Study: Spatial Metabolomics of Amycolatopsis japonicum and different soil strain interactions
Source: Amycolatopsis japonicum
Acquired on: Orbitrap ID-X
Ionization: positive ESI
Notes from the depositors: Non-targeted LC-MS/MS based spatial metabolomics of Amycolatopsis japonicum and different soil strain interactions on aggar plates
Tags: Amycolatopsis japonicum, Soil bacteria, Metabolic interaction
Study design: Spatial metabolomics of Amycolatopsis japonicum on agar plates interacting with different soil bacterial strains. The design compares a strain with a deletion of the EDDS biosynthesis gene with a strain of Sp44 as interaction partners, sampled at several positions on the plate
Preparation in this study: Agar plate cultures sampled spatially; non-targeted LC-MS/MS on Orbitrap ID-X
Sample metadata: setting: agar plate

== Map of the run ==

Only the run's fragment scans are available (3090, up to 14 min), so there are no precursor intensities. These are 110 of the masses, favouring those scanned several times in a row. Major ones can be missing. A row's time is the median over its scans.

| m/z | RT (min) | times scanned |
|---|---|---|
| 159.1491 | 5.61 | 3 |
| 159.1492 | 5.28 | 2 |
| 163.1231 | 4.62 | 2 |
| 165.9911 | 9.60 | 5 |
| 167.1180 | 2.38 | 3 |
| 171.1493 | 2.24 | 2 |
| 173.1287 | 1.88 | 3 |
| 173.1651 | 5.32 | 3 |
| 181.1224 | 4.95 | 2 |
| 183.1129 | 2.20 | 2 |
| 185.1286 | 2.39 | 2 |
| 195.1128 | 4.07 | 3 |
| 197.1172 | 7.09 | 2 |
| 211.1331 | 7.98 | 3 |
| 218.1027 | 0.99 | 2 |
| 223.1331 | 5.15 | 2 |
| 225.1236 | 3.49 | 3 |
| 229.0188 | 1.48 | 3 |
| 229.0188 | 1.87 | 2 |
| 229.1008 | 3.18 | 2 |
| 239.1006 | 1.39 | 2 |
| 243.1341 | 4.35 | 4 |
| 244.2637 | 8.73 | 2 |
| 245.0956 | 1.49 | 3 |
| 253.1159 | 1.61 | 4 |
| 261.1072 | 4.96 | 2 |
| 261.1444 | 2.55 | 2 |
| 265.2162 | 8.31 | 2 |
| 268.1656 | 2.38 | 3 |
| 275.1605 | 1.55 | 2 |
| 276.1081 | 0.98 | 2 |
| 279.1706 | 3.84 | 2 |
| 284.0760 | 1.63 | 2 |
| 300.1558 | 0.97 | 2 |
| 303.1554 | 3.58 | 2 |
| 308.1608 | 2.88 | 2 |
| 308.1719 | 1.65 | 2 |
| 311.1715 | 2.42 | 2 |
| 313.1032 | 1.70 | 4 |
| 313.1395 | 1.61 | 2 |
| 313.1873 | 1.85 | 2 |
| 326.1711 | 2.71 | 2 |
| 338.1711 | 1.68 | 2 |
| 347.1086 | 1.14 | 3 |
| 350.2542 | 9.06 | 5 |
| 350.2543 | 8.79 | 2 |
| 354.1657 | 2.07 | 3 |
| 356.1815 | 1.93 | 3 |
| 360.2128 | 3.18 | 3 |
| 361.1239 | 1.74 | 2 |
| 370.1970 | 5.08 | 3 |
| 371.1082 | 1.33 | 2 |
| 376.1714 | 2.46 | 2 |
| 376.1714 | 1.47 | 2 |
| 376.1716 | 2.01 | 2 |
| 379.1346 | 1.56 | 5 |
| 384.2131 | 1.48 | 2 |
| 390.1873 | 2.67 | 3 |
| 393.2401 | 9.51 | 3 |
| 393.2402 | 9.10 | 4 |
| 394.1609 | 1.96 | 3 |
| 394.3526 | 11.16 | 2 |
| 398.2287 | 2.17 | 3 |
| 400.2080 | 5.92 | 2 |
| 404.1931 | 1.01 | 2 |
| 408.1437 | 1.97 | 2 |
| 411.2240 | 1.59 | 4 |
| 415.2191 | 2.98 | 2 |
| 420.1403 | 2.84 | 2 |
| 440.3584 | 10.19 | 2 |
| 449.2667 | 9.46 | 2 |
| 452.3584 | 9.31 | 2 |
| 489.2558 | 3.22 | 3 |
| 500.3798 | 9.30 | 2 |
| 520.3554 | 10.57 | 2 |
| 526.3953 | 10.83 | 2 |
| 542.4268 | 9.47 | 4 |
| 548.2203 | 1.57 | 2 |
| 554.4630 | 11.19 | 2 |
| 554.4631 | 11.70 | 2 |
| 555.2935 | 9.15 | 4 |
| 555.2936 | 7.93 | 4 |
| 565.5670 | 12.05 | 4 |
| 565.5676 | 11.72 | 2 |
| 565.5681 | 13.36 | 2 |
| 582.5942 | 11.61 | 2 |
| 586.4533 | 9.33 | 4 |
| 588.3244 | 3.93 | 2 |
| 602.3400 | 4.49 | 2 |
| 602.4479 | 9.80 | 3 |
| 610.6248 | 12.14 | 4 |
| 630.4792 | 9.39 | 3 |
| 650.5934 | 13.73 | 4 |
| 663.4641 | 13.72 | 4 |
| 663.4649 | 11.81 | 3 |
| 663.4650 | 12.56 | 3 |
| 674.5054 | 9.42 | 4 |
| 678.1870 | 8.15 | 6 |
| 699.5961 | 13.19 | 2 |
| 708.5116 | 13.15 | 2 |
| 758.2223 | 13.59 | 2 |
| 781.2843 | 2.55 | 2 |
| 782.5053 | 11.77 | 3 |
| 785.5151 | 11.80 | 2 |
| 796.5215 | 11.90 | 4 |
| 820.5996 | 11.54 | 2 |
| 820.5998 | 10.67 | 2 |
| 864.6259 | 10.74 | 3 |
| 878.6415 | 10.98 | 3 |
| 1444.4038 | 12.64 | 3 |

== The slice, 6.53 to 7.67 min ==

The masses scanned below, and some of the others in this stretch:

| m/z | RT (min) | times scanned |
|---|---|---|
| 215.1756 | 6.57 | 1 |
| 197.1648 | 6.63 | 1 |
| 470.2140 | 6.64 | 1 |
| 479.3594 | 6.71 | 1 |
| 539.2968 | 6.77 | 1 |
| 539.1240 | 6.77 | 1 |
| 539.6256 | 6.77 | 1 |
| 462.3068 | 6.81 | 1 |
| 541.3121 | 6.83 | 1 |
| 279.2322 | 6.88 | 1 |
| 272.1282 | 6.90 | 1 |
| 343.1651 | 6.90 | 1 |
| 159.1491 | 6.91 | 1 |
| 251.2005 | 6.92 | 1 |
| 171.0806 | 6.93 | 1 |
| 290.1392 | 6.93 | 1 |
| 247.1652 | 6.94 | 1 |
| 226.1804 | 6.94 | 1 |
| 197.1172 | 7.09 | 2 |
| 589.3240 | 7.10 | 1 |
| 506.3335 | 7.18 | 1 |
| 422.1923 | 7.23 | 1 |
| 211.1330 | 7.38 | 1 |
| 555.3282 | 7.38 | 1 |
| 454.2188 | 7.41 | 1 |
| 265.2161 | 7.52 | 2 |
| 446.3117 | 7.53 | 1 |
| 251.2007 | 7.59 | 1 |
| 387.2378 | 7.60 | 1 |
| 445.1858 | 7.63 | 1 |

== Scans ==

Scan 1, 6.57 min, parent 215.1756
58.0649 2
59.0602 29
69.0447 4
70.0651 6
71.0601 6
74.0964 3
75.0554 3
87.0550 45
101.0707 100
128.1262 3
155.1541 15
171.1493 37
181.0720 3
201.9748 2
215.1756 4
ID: Tentative composition C11H23N2O2+. Estimated probability 0.84.
Annotated peaks: m/z 215.1756 C11H23N2O2+ precursor; m/z 171.1493 C9H19N2O+ (C2H4O lost); m/z 155.1541 C9H19N2+ (C2H4O2 lost); m/z 101.0707 C4H9N2O+; m/z 87.0550 C3H7N2O+; m/z 71.0601 C3H7N2+; m/z 70.0651 C4H8N+; m/z 69.0447 C3H5N2+; m/z 59.0602 C2H7N2+

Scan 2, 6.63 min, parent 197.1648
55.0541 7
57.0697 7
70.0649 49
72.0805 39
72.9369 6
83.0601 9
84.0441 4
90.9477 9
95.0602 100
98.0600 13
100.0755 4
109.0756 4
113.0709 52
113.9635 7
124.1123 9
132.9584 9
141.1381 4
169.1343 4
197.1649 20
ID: Ion formula C11H21N2O+; adduct and structure open. Estimated probability 0.98.
Annotated peaks: m/z 197.1649 C11H21N2O+ precursor; m/z 124.1123 C8H14N+ (C3H7NO lost); m/z 113.0709 C5H9N2O+ (C6H12 lost); m/z 100.0755 C5H10NO+ (C6H11N lost); m/z 98.0600 C5H8NO+ (C6H13N lost); m/z 95.0602 C5H7N2+; m/z 84.0441 C4H6NO+; m/z 83.0601 C4H7N2+; m/z 72.0805 C4H10N+; m/z 70.0649 C4H8N+; m/z 57.0697 C4H9+; m/z 55.0541 C4H7+

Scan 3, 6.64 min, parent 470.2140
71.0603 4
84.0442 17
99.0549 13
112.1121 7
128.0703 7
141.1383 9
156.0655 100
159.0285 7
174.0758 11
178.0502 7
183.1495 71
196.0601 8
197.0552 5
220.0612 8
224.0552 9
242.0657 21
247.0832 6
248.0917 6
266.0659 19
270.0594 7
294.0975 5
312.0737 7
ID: By mass alone: 156.0655 C7H10NO3+, 141.1383 C8H17N2+, 128.0703 C6H10NO2+, 112.1121 C7H14N+, 99.0549 C4H7N2O+, 84.0442 C4H6NO+. Formula candidates: C21H32N3O9+ 0.37. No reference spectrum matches.

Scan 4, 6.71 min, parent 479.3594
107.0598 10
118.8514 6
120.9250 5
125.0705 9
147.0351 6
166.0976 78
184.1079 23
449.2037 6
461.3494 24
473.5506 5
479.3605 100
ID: Tentative composition C26H47N4O4+. Estimated probability 0.73.
Annotated peaks: m/z 479.3605 C26H47N4O4+ precursor; m/z 461.3494 C26H45N4O3+ (H2O lost); m/z 184.1079 C8H14N3O2+; m/z 166.0976 C8H12N3O+; m/z 125.0705 C6H9N2O+; m/z 107.0598 C6H7N2+

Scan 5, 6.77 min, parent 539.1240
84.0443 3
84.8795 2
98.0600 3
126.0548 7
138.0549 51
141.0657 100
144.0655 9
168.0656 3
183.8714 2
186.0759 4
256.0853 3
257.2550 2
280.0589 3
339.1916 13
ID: By mass alone: 144.0655 C6H10NO3+, 141.0657 C6H9N2O2+, 138.0549 C7H8NO2+, 126.0548 C6H8NO2+. No confident formula. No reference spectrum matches.

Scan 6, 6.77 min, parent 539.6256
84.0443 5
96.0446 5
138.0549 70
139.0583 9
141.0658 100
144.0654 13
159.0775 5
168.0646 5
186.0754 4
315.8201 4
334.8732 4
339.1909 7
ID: By mass alone: 144.0654 C6H10NO3+, 141.0658 C6H9N2O2+, 138.0549 C7H8NO2+, 96.0446 C5H6NO+. No confident formula. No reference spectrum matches.

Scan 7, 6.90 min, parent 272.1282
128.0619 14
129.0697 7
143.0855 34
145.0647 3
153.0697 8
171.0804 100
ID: Ion formula C16H18NO3+; adduct and structure open. Estimated probability 1.00.
Annotated peaks: m/z 171.0804 C12H11O+; m/z 153.0697 C12H9+; m/z 143.0855 C11H11+; m/z 129.0697 C10H9+; m/z 128.0619 C10H8+•

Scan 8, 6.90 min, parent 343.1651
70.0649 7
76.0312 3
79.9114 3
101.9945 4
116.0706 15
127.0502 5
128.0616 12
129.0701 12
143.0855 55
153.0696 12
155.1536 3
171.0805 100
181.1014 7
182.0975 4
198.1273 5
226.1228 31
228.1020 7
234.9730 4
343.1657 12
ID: Ion C19H23N2O4+, likely [M+H]+ of C19H22N2O4; structure open. Estimated probability 0.75.
Annotated peaks: m/z 343.1657 C19H23N2O4+ precursor; m/z 228.1020 C14H14NO2+; m/z 226.1228 C15H16NO+; m/z 198.1273 C14H16N+; m/z 181.1014 C14H13+; m/z 171.0805 C12H11O+; m/z 153.0696 C12H9+; m/z 143.0855 C11H11+; m/z 129.0701 C10H9+; m/z 128.0616 C10H8+•; m/z 127.0502 C5H7N2O2+; m/z 116.0706 C5H10NO2+; m/z 70.0649 C4H8N+

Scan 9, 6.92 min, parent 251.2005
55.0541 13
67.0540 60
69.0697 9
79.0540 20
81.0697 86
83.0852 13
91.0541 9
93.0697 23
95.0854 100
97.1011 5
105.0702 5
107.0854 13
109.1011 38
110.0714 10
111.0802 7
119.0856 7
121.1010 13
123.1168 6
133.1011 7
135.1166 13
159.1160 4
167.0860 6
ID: Ion formula C16H27O2+; adduct and structure open. Estimated probability 1.00. Class: Fatty Acyls.
Annotated peaks: m/z 135.1166 C10H15+; m/z 133.1011 C10H13+; m/z 123.1168 C9H15+; m/z 121.1010 C9H13+; m/z 119.0856 C9H11+; m/z 111.0802 C7H11O+; m/z 109.1011 C8H13+; m/z 107.0854 C8H11+; m/z 105.0702 C8H9+; m/z 97.1011 C7H13+; m/z 95.0854 C7H11+; m/z 93.0697 C7H9+; m/z 91.0541 C7H7+; m/z 83.0852 C6H11+; m/z 81.0697 C6H9+; m/z 79.0540 C6H7+; m/z 69.0697 C5H9+; m/z 67.0540 C5H7+; m/z 55.0541 C4H7+

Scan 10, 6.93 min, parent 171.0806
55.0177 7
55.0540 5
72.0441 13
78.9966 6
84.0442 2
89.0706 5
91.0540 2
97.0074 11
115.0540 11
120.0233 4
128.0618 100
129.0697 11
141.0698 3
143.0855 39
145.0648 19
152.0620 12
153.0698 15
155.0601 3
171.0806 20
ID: Ion formula C12H11O+; adduct and structure open. Estimated probability 1.00.
Annotated peaks: m/z 171.0806 C12H11O+ precursor; m/z 153.0698 C12H9+ (H2O lost); m/z 152.0620 C12H8+•; m/z 145.0648 C10H9O+ (C2H2 lost); m/z 143.0855 C11H11+ (CO lost); m/z 129.0697 C10H9+ (C2H2O lost); m/z 128.0618 C10H8+•; m/z 115.0540 C9H7+ (C3H4O lost); m/z 55.0540 C4H7+; m/z 55.0177 C3H3O+

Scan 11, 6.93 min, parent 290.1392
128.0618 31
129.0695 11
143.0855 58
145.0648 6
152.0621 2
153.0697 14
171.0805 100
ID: Ion formula C16H20NO4+; adduct and structure open. Estimated probability 1.00.
Annotated peaks: m/z 171.0805 C12H11O+; m/z 153.0697 C12H9+; m/z 145.0648 C10H9O+; m/z 143.0855 C11H11+; m/z 129.0695 C10H9+; m/z 128.0618 C10H8+•

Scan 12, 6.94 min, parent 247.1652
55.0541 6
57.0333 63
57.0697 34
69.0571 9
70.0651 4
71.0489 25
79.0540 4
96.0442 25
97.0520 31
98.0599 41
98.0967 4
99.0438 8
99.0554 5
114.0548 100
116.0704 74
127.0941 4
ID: Ion formula C11H23N2O4+; adduct and structure open. Estimated probability 0.99.
Annotated peaks: m/z 116.0704 C5H10NO2+; m/z 114.0548 C5H8NO2+; m/z 99.0554 C4H7N2O+; m/z 99.0438 C5H7O2+; m/z 98.0967 C6H12N+; m/z 98.0599 C5H8NO+; m/z 96.0442 C5H6NO+; m/z 79.0540 C6H7+; m/z 71.0489 C4H7O+; m/z 70.0651 C4H8N+; m/z 57.0697 C4H9+; m/z 57.0333 C3H5O+; m/z 55.0541 C4H7+

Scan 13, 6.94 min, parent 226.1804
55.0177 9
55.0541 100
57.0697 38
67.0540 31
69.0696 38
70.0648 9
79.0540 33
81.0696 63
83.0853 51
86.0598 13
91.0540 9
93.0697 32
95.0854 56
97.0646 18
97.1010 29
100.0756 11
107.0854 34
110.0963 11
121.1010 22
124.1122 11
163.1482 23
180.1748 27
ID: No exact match. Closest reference: FA 13:1;O2 ([M+H-H2O]+ 227.1642), shifted by -0.9840 (+HN -O). That gives C13H24NO2+. Likely change: O replaced by NH (such as acid to amide). Treat the relationship as a lead only.
Annotated peaks: m/z 180.1748 C12H22N+ (CH2O2 lost); m/z 163.1482 C12H19+ (CH5NO2 lost); m/z 124.1122 C8H14N+; m/z 121.1010 C9H13+; m/z 110.0963 C7H12N+; m/z 107.0854 C8H11+; m/z 100.0756 C5H10NO+; m/z 97.1010 C7H13+; m/z 97.0646 C6H9O+; m/z 95.0854 C7H11+; m/z 93.0697 C7H9+; m/z 83.0853 C6H11+; m/z 81.0696 C6H9+; m/z 79.0540 C6H7+; m/z 70.0648 C4H8N+; m/z 69.0696 C5H9+; m/z 67.0540 C5H7+; m/z 57.0697 C4H9+; m/z 55.0541 C4H7+; m/z 55.0177 C3H3O+

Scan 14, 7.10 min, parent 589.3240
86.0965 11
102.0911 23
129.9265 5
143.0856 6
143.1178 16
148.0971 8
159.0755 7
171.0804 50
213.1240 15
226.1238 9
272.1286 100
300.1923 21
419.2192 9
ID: By mass alone: 148.0971 C6H14NO3+, 143.1178 C7H15N2O+, 143.0856 C11H11+, 102.0911 C5H12NO+, 86.0965 C5H12N+. No confident formula. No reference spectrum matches.

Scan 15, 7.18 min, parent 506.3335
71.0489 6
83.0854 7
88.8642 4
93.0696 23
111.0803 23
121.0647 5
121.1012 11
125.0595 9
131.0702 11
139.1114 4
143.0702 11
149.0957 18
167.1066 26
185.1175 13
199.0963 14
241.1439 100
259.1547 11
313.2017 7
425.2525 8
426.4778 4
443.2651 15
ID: Ion C25H48NO9+, likely [M+NH4]+ of C25H44O9; structure open. Estimated probability 0.99.
Annotated peaks: m/z 443.2651 C23H39O8+; m/z 425.2525 C23H37O7+; m/z 313.2017 C17H29O5+; m/z 259.1547 C13H23O5+; m/z 241.1439 C13H21O4+; m/z 199.0963 C10H15O4+; m/z 185.1175 C10H17O3+; m/z 167.1066 C10H15O2+; m/z 149.0957 C10H13O+; m/z 143.0702 C7H11O3+; m/z 139.1114 C9H15O+; m/z 131.0702 C6H11O3+; m/z 125.0595 C7H9O2+; m/z 121.1012 C9H13+; m/z 121.0647 C8H9O+; m/z 111.0803 C7H11O+; m/z 93.0696 C7H9+; m/z 83.0854 C6H11+; m/z 71.0489 C4H7O+

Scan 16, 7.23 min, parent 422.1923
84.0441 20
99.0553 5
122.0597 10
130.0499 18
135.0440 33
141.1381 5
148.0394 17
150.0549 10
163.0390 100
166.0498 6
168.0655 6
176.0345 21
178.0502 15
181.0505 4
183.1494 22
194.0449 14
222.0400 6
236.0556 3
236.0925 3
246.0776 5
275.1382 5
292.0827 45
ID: Ion formula C20H28N3O7+; adduct and structure open. Estimated probability 0.93.
Annotated peaks: m/z 275.1382 C15H19N2O3+; m/z 222.0400 C10H8NO5+; m/z 194.0449 C9H8NO4+; m/z 183.1494 C10H19N2O+; m/z 178.0502 C9H8NO3+; m/z 176.0345 C9H6NO3+; m/z 168.0655 C8H10NO3+; m/z 166.0498 C8H8NO3+; m/z 163.0390 C9H7O3+; m/z 150.0549 C8H8NO2+; m/z 148.0394 C8H6NO2+; m/z 141.1381 C8H17N2+; m/z 135.0440 C8H7O2+; m/z 130.0499 C5H8NO3+; m/z 122.0597 C7H8NO+; m/z 99.0553 C4H7N2O+; m/z 84.0441 C4H6NO+

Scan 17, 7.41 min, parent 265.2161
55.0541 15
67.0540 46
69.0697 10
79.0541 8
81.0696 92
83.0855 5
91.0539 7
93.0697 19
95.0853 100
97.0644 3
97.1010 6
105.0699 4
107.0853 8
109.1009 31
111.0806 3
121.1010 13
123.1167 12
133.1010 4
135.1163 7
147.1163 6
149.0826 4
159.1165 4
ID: Ion formula C17H29O2+; adduct and structure open. Estimated probability 1.00. Class: Fatty Acyls.
Annotated peaks: m/z 147.1163 C11H15+; m/z 135.1163 C10H15+; m/z 123.1167 C9H15+; m/z 121.1010 C9H13+; m/z 109.1009 C8H13+; m/z 107.0853 C8H11+; m/z 105.0699 C8H9+; m/z 97.1010 C7H13+; m/z 95.0853 C7H11+; m/z 93.0697 C7H9+; m/z 91.0539 C7H7+; m/z 83.0855 C6H11+; m/z 81.0696 C6H9+; m/z 79.0541 C6H7+; m/z 69.0697 C5H9+; m/z 67.0540 C5H7+; m/z 55.0541 C4H7+

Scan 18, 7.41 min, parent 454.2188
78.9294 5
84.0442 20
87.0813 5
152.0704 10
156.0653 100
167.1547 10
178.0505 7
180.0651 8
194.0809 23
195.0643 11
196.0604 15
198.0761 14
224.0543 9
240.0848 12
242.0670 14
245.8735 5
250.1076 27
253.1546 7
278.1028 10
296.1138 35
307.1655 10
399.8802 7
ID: By mass alone: 167.1547 C10H19N2+, 156.0653 C7H10NO3+, 152.0704 C8H10NO2+, 84.0442 C4H6NO+. No confident formula. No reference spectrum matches.

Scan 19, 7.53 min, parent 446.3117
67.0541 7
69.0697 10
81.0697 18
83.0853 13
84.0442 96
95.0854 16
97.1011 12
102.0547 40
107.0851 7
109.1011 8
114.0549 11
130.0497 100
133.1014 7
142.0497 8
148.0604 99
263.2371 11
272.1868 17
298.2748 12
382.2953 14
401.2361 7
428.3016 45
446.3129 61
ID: Ion C23H44NO7+, likely [M+H]+ of C23H43NO7; structure open. Estimated probability 0.97. Class: Carboxylic acids and derivatives.
Candidates for C23H43NO7 [M+H]+, with the chance of each: CCCCCCCCC(O)C(O)CCCCCCCC(=O)NC(CCC(=O)O)C(=O)O (in silico) 0.06; O=C(O)CCC(NC(=O)CC(O)CCCCCCCCCCCCCCCO)C(=O)O (in silico) 0.05; CCCCCC(OC(=O)CCC(N)C(=O)O)C(O)CCCCCCCCCCC(=O)O 0.05; other 0.84
Annotated peaks: m/z 446.3129 C23H44NO7+ precursor; m/z 428.3016 C23H42NO6+ (H2O lost); m/z 382.2953 C22H40NO4+ (CH2O2 + H2O lost); m/z 298.2748 C18H36NO2+; m/z 263.2371 C18H31O+; m/z 148.0604 C5H10NO4+; m/z 142.0497 C6H8NO3+; m/z 133.1014 C10H13+; m/z 130.0497 C5H8NO3+; m/z 114.0549 C5H8NO2+; m/z 109.1011 C8H13+; m/z 107.0851 C8H11+; m/z 102.0547 C4H8NO2+; m/z 97.1011 C7H13+; m/z 95.0854 C7H11+; m/z 84.0442 C4H6NO+; m/z 83.0853 C6H11+; m/z 81.0697 C6H9+; m/z 69.0697 C5H9+; m/z 67.0541 C5H7+

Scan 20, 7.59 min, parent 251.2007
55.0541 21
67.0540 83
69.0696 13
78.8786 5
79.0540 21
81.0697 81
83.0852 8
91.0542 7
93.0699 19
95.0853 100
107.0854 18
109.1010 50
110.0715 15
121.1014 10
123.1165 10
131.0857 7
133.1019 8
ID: Ion formula C16H27O2+; adduct and structure open. Estimated probability 1.00. Class: Fatty Acyls.
Annotated peaks: m/z 133.1019 C10H13+; m/z 131.0857 C10H11+; m/z 123.1165 C9H15+; m/z 121.1014 C9H13+; m/z 109.1010 C8H13+; m/z 107.0854 C8H11+; m/z 95.0853 C7H11+; m/z 93.0699 C7H9+; m/z 91.0542 C7H7+; m/z 83.0852 C6H11+; m/z 81.0697 C6H9+; m/z 79.0540 C6H7+; m/z 69.0696 C5H9+; m/z 67.0540 C5H7+; m/z 55.0541 C4H7+

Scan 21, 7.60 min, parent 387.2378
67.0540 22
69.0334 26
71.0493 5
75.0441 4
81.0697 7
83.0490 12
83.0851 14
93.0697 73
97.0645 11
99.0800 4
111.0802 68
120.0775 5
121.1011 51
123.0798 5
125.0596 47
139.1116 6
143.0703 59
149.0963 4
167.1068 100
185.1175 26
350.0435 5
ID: Putatively 2-[5-[2-[2-[5-(2-hydroxypropyl)oxolan-2-yl]propanoyloxy]propyl]oxolan-2-yl]propanoic acid (C20H34O7, [M+H]+): CC(O)CC1CCC(C(C)C(=O)OC(C)CC2CCC(C(C)C(=O)O)O2)O1. Class: Carboxylic acids and derivatives.
Annotated peaks: m/z 185.1175 C10H17O3+; m/z 167.1068 C10H15O2+; m/z 149.0963 C10H13O+; m/z 143.0703 C7H11O3+ (piece *C1CCC(C(C)C(=O)O)O1); m/z 139.1116 C9H15O+; m/z 125.0596 C7H9O2+; m/z 123.0798 C8H11O+; m/z 121.1011 C9H13+; m/z 111.0802 C7H11O+; m/z 99.0800 C6H11O+; m/z 97.0645 C6H9O+; m/z 93.0697 C7H9+; m/z 83.0851 C6H11+; m/z 83.0490 C5H7O+; m/z 81.0697 C6H9+; m/z 75.0441 C3H7O2+; m/z 71.0493 C4H7O+; m/z 69.0334 C4H5O+; m/z 67.0540 C5H7+

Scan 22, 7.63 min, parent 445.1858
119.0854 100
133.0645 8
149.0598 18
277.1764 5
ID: Ion formula C24H29O8+; adduct and structure open. Estimated probability 0.93.
Annotated peaks: m/z 149.0598 C9H9O2+; m/z 133.0645 C9H9O+; m/z 119.0854 C9H11+

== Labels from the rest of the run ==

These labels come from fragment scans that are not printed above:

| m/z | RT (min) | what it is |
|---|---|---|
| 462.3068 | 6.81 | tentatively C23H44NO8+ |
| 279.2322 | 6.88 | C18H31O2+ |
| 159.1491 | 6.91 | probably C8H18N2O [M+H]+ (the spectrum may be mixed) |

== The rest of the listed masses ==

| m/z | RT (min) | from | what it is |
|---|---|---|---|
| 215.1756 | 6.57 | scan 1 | tentatively C11H23N2O2+ |
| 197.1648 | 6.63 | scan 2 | C11H21N2O+ |
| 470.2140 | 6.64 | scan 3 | not assigned |
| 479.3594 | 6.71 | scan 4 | tentatively C26H47N4O4+ |
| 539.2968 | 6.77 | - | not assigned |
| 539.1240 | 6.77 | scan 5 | not assigned |
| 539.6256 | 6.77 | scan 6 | not assigned |
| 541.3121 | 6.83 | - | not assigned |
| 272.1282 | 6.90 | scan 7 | C16H18NO3+ |
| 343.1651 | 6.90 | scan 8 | probably C19H22N2O4 [M+H]+ |
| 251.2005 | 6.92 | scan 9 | C16H27O2+ |
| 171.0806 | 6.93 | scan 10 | C12H11O+ |
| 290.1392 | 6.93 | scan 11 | C16H20NO4+ |
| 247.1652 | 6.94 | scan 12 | C11H23N2O4+ |
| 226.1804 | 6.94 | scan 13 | C13H24NO2+ |
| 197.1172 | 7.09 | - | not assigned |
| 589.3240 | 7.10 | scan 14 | not assigned |
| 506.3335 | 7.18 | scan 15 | probably C25H44O9 [M+NH4]+ |
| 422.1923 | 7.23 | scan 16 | C20H28N3O7+ |
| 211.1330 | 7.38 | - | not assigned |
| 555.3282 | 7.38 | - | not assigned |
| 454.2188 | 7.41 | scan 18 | not assigned |
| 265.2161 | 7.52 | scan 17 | C17H29O2+ |
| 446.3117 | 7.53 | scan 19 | probably C23H43NO7 [M+H]+ |
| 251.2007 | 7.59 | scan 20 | C16H27O2+ |
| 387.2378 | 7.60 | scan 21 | putatively 2-[5-[2-[2-[5-(2-hydroxypropyl)oxolan-2-yl]propanoyloxy]propyl]oxolan-2-yl]propanoic acid, C20H34O7 [M+H]+ |
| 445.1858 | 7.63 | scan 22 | C24H29O8+ |